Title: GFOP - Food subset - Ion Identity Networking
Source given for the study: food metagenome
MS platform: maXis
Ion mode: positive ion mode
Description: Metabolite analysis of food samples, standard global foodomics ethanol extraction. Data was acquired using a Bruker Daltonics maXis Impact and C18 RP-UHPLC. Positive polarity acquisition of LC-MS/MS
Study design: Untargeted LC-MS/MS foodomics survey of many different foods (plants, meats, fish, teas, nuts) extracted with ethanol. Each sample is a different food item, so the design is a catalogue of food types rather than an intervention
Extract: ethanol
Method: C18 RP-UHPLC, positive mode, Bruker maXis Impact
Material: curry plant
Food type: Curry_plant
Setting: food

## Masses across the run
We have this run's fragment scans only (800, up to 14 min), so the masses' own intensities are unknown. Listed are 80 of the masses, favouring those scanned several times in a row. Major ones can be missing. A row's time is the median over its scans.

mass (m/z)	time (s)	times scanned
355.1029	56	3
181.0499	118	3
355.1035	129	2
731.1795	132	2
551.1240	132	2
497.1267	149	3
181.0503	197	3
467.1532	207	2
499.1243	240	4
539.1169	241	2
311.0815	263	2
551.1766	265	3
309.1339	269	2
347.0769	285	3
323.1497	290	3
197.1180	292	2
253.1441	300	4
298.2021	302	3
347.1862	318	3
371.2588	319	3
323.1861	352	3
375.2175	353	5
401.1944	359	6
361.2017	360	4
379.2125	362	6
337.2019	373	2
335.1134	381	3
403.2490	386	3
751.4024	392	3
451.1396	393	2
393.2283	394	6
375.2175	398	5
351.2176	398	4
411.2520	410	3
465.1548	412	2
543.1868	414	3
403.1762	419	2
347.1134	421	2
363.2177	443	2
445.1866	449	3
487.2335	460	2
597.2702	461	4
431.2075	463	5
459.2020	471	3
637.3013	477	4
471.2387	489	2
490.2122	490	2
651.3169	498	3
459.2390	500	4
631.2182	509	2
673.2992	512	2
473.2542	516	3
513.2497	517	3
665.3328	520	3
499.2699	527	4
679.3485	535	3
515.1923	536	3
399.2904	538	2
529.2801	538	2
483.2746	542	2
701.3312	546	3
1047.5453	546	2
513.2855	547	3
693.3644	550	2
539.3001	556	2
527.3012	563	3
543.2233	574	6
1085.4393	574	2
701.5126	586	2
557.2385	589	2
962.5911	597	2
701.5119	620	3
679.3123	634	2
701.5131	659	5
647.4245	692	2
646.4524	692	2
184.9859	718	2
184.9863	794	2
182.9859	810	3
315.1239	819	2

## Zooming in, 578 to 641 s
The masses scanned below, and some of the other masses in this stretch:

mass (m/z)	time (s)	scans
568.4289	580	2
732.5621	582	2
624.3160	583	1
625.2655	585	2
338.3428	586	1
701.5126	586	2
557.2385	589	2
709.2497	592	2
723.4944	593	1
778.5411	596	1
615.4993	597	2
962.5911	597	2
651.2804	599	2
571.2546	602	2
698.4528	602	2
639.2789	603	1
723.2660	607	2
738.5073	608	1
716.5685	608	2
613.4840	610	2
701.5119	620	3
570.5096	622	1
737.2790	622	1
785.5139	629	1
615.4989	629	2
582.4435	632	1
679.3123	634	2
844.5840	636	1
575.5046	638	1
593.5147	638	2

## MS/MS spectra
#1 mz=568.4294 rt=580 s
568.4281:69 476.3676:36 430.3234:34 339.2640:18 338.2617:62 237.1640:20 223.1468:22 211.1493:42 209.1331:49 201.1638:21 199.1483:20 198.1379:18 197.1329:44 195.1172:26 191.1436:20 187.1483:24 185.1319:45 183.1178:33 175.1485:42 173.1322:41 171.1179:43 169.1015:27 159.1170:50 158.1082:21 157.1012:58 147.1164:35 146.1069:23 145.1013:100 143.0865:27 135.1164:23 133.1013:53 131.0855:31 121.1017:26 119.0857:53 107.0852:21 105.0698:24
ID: By mass alone: 173.1322 C13H17+, 171.1179 C13H15+, 169.1015 C13H13+, 159.1170 C12H15+, 157.1012 C12H13+, 147.1164 C11H15+, 145.1013 C11H13+, 143.0865 C11H11+, 135.1164 C10H15+, 133.1013 C10H13+, 131.0855 C10H11+, 121.1017 C9H13+, 119.0857 C9H11+, 107.0852 C8H11+, 105.0698 C8H9+. Ranked ion formulas (unconfirmed): C36H59NO2P+ 0.10. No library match.

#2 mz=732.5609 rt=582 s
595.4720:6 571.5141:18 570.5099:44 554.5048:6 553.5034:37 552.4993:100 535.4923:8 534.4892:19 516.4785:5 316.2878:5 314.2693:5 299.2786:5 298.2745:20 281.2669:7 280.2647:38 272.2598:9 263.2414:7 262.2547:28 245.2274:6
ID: C40H78NO10+; most likely C40H77NO10 as [M+H]+. No structure assigned. Estimated probability 0.99. Likely class: Sphingolipids.
Peak formulas, by exact mass: 570.5099 = C34H68NO5+; 552.4993 = C34H66NO4+; 534.4892 = C34H64NO3+; 314.2693 = C18H36NO3+; 298.2745 = C18H36NO2+; 280.2647 = C18H34NO+; 272.2598 = C16H34NO2+; 262.2547 = C18H32N+; 245.2274 = C18H29+

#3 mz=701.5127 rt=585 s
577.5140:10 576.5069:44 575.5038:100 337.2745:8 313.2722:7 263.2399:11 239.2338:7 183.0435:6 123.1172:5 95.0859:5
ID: Tentatively 1-palmitoyl-2-linoleoyl-glycero-3-phosphoethanol, CCCCCC=CCC=CCCCCCCCC(=O)OC(COC(=O)CCCCCCCCCCCCCCC)COP(=O)(O)OCC or a related isomer (C39H73O8P, [M+H]+). Estimated probability 0.55. Likely class: Glycerophospholipids.
Peak formulas, by exact mass: 575.5038 = C37H67O4+; 337.2745 = C21H37O3+; 183.0435 = C12H7O2+; 123.1172 = C9H15+; 95.0859 = C7H11+

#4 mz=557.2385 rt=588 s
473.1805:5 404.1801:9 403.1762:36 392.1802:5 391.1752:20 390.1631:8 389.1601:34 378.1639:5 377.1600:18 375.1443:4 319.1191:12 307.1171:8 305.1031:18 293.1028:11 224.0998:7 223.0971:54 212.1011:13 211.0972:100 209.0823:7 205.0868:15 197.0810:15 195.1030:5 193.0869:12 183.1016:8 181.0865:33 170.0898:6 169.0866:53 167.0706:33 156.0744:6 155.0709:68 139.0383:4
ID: C30H37O10+; most likely C30H36O10 as [M+H]+. No structure assigned. Estimated probability 0.98. Likely class: Organooxygen compounds.
Peak formulas, by exact mass: 473.1805 = C25H29O9+ loss of C5H8O; 403.1762 = C22H27O7+; 391.1752 = C21H27O7+; 389.1601 = C21H25O7+; 377.1600 = C20H25O7+; 375.1443 = C20H23O7+; 319.1191 = C17H19O6+; 307.1171 = C16H19O6+; 305.1031 = C16H17O6+; 293.1028 = C15H17O6+; 223.0971 = C12H15O4+; 211.0972 = C11H15O4+; 209.0823 = C11H13O4+; 205.0868 = C12H13O3+; 197.0810 = C10H13O4+; 195.1030 = C11H15O3+; 193.0869 = C11H13O3+; 183.1016 = C10H15O3+; 181.0865 = C10H13O3+; 169.0866 = C9H13O3+; 139.0383 = C7H7O3+

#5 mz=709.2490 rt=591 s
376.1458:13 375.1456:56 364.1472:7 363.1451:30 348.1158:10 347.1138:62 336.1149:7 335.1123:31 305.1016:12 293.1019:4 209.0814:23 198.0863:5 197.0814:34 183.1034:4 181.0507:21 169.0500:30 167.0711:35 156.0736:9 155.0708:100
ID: Ranked ion formulas (unconfirmed): C35H42NaO14+ 0.19. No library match.

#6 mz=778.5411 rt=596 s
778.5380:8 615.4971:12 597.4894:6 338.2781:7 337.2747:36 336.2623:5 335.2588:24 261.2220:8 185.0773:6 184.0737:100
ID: [M+H]+ of PC 36:6, C44H76NO8P (rule-based lipid annotation).
Peak formulas, by exact mass: 778.5380 = precursor; 615.4971 = C39H67O5+; 337.2747 = C21H37O3+; 335.2588 = C21H35O3+; 261.2220 = C18H29O+; 184.0737 = C5H15NO4P+

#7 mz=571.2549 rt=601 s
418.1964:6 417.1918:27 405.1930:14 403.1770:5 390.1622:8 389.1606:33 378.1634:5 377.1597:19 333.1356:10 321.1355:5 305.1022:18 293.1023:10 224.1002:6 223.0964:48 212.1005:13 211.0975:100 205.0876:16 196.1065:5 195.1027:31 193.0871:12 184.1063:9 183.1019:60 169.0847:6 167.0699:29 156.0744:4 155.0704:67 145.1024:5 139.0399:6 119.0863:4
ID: C31H39O10+; most likely C31H38O10 as [M+H]+. No structure assigned. Estimated probability 0.82.
Peak formulas, by exact mass: 417.1918 = C23H29O7+; 405.1930 = C22H29O7+; 403.1770 = C22H27O7+; 389.1606 = C21H25O7+; 377.1597 = C20H25O7+; 333.1356 = C18H21O6+; 321.1355 = C17H21O6+; 305.1022 = C16H17O6+; 293.1023 = C15H17O6+; 223.0964 = C12H15O4+; 211.0975 = C11H15O4+; 205.0876 = C12H13O3+; 195.1027 = C11H15O3+; 193.0871 = C11H13O3+; 183.1019 = C10H15O3+; 145.1024 = C11H13+; 139.0399 = C7H7O3+; 119.0863 = C9H11+

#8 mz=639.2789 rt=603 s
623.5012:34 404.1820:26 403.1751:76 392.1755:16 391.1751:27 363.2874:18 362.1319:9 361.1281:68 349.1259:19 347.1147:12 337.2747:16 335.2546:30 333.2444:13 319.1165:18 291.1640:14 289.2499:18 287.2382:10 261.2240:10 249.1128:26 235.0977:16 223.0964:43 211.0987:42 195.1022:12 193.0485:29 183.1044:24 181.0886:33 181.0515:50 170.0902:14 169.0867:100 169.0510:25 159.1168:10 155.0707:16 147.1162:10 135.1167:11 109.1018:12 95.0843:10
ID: By mass alone: 159.1168 C12H15+, 135.1167 C10H15+, 109.1018 C8H13+. Formula: undetermined. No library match.

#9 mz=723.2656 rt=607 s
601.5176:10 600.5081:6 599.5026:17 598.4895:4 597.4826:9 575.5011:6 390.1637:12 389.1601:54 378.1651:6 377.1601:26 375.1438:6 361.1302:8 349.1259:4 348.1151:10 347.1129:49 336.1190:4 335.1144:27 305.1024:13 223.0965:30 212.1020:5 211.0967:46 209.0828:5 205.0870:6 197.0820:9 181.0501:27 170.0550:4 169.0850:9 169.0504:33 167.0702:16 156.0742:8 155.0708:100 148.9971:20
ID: Ranked ion formulas (unconfirmed): C38H43O14+ 0.43. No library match.

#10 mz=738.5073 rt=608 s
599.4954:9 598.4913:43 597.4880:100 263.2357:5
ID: [M+H]+ of PE 36:5, C41H72NO8P (rule-based lipid annotation). Only the total of carbons and double bonds is known.
Peak formulas, by exact mass: 597.4880 = C39H65O4+

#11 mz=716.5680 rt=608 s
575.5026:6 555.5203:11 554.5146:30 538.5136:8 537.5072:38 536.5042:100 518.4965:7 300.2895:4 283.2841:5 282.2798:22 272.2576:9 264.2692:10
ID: C40H78NO9+; most likely C40H77NO9 as [M+H]+. No structure assigned. Estimated probability 0.99. Likely class: Sphingolipids.
Peak formulas, by exact mass: 575.5026 = C37H67O4+; 554.5146 = C34H68NO4+; 536.5042 = C34H66NO3+; 518.4965 = C34H64NO2+; 300.2895 = C18H38NO2+; 282.2798 = C18H36NO+; 272.2576 = C16H34NO2+; 264.2692 = C18H34N+

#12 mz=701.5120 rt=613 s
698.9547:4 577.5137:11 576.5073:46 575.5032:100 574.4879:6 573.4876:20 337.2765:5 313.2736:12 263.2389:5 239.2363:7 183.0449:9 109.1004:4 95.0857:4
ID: Tentatively 1-palmitoyl-2-linoleoyl-glycero-3-phosphoethanol, CCCCCC=CCC=CCCCCCCCC(=O)OC(COC(=O)CCCCCCCCCCCCCCC)COP(=O)(O)OCC or a related isomer (C39H73O8P, [M+H]+). Estimated probability 0.55. Likely class: Glycerophospholipids.
Peak formulas, by exact mass: 575.5032 = C37H67O4+; 573.4876 = C37H65O4+; 337.2765 = C21H37O3+; 313.2736 = C19H37O3+; 263.2389 = C18H31O+; 239.2363 = C16H31O+; 183.0449 = C12H7O2+; 95.0857 = C7H11+

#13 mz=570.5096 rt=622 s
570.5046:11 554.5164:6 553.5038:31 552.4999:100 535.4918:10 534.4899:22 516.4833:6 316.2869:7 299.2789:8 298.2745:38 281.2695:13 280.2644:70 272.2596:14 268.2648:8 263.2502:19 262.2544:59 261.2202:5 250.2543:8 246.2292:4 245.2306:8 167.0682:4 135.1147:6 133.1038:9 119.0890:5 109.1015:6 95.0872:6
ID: C34H68NO5+; most likely C34H67NO5 as [M+H]+. No structure assigned. Estimated probability 0.99.
Peak formulas, by exact mass: 570.5046 = precursor; 552.4999 = C34H66NO4+ loss of H2O; 534.4899 = C34H64NO3+ loss of 2 H2O; 316.2869 = C18H38NO3+; 298.2745 = C18H36NO2+; 280.2644 = C18H34NO+; 272.2596 = C16H34NO2+; 268.2648 = C17H34NO+; 262.2544 = C18H32N+; 250.2543 = C17H32N+; 109.1015 = C8H13+

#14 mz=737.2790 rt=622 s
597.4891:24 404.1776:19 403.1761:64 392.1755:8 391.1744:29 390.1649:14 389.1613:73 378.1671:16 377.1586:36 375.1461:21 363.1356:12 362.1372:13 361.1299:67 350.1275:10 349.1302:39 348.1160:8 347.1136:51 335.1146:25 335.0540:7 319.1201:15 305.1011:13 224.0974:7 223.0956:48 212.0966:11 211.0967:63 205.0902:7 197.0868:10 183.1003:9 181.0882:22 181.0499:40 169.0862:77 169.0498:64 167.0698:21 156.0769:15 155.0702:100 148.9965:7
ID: By mass alone: 156.0769 C6H10N3O2+. Ranked ion formulas (unconfirmed): C34H45N2O16+ 0.10. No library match.

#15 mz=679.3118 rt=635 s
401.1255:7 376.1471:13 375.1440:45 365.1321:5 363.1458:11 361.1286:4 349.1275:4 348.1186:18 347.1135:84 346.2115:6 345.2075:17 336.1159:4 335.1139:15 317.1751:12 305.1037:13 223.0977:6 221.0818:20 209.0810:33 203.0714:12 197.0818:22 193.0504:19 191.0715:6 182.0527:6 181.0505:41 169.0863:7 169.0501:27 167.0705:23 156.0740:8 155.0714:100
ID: C38H47O11+; most likely C38H46O11 as [M+H]+. No structure assigned. Estimated probability 0.85.
Peak formulas, by exact mass: 401.1255 = C21H21O8+; 375.1440 = C20H23O7+; 365.1321 = C29H17+; 363.1458 = C19H23O7+; 361.1286 = C19H21O7+; 349.1275 = C18H21O7+; 347.1135 = C18H19O7+; 345.2075 = C21H29O4+; 335.1139 = C17H19O7+; 317.1751 = C19H25O4+; 305.1037 = C16H17O6+; 223.0977 = C12H15O4+; 221.0818 = C12H13O4+; 209.0810 = C11H13O4+; 203.0714 = C12H11O3+; 197.0818 = C10H13O4+; 193.0504 = C10H9O4+; 191.0715 = C11H11O3+; 181.0505 = C9H9O4+; 169.0863 = C9H13O3+; 169.0501 = C8H9O4+

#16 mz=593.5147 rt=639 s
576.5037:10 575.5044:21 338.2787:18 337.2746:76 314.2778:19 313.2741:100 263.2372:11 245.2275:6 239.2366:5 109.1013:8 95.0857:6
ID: Ion formula probably C37H69O5+.
Peak formulas, by exact mass: 575.5044 = C37H67O4+ loss of H2O; 337.2746 = C21H37O3+; 313.2741 = C19H37O3+; 263.2372 = C18H31O+; 245.2275 = C18H29+; 239.2366 = C16H31O+; 109.1013 = C8H13+; 95.0857 = C7H11+

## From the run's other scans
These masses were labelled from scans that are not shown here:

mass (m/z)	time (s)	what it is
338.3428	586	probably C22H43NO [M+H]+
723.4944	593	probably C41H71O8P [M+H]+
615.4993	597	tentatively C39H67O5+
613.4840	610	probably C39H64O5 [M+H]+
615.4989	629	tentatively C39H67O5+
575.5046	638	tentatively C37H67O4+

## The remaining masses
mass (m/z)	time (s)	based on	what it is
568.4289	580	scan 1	unlabelled
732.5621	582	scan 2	probably C40H77NO10 [M+H]+
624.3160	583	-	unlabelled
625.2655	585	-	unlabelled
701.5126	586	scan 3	tentatively 1-palmitoyl-2-linoleoyl-glycero-3-phosphoethanol or an isomer, C39H73O8P [M+H]+
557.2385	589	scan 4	probably C30H36O10 [M+H]+
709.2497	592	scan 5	unlabelled
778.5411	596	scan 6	PC 36:6, C44H76NO8P [M+H]+
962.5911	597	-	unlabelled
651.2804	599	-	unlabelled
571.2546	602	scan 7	probably C31H38O10 [M+H]+
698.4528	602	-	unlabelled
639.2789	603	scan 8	unlabelled
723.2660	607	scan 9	unlabelled
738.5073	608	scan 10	PE 36:5, C41H72NO8P [M+H]+
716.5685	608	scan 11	probably C40H77NO9 [M+H]+
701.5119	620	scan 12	tentatively 1-palmitoyl-2-linoleoyl-glycero-3-phosphoethanol or an isomer, C39H73O8P [M+H]+
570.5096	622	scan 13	probably C34H67NO5 [M+H]+
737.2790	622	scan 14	unlabelled
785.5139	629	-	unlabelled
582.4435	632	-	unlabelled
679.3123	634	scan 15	probably C38H46O11 [M+H]+
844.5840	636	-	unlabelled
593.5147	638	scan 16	tentatively C37H69O5+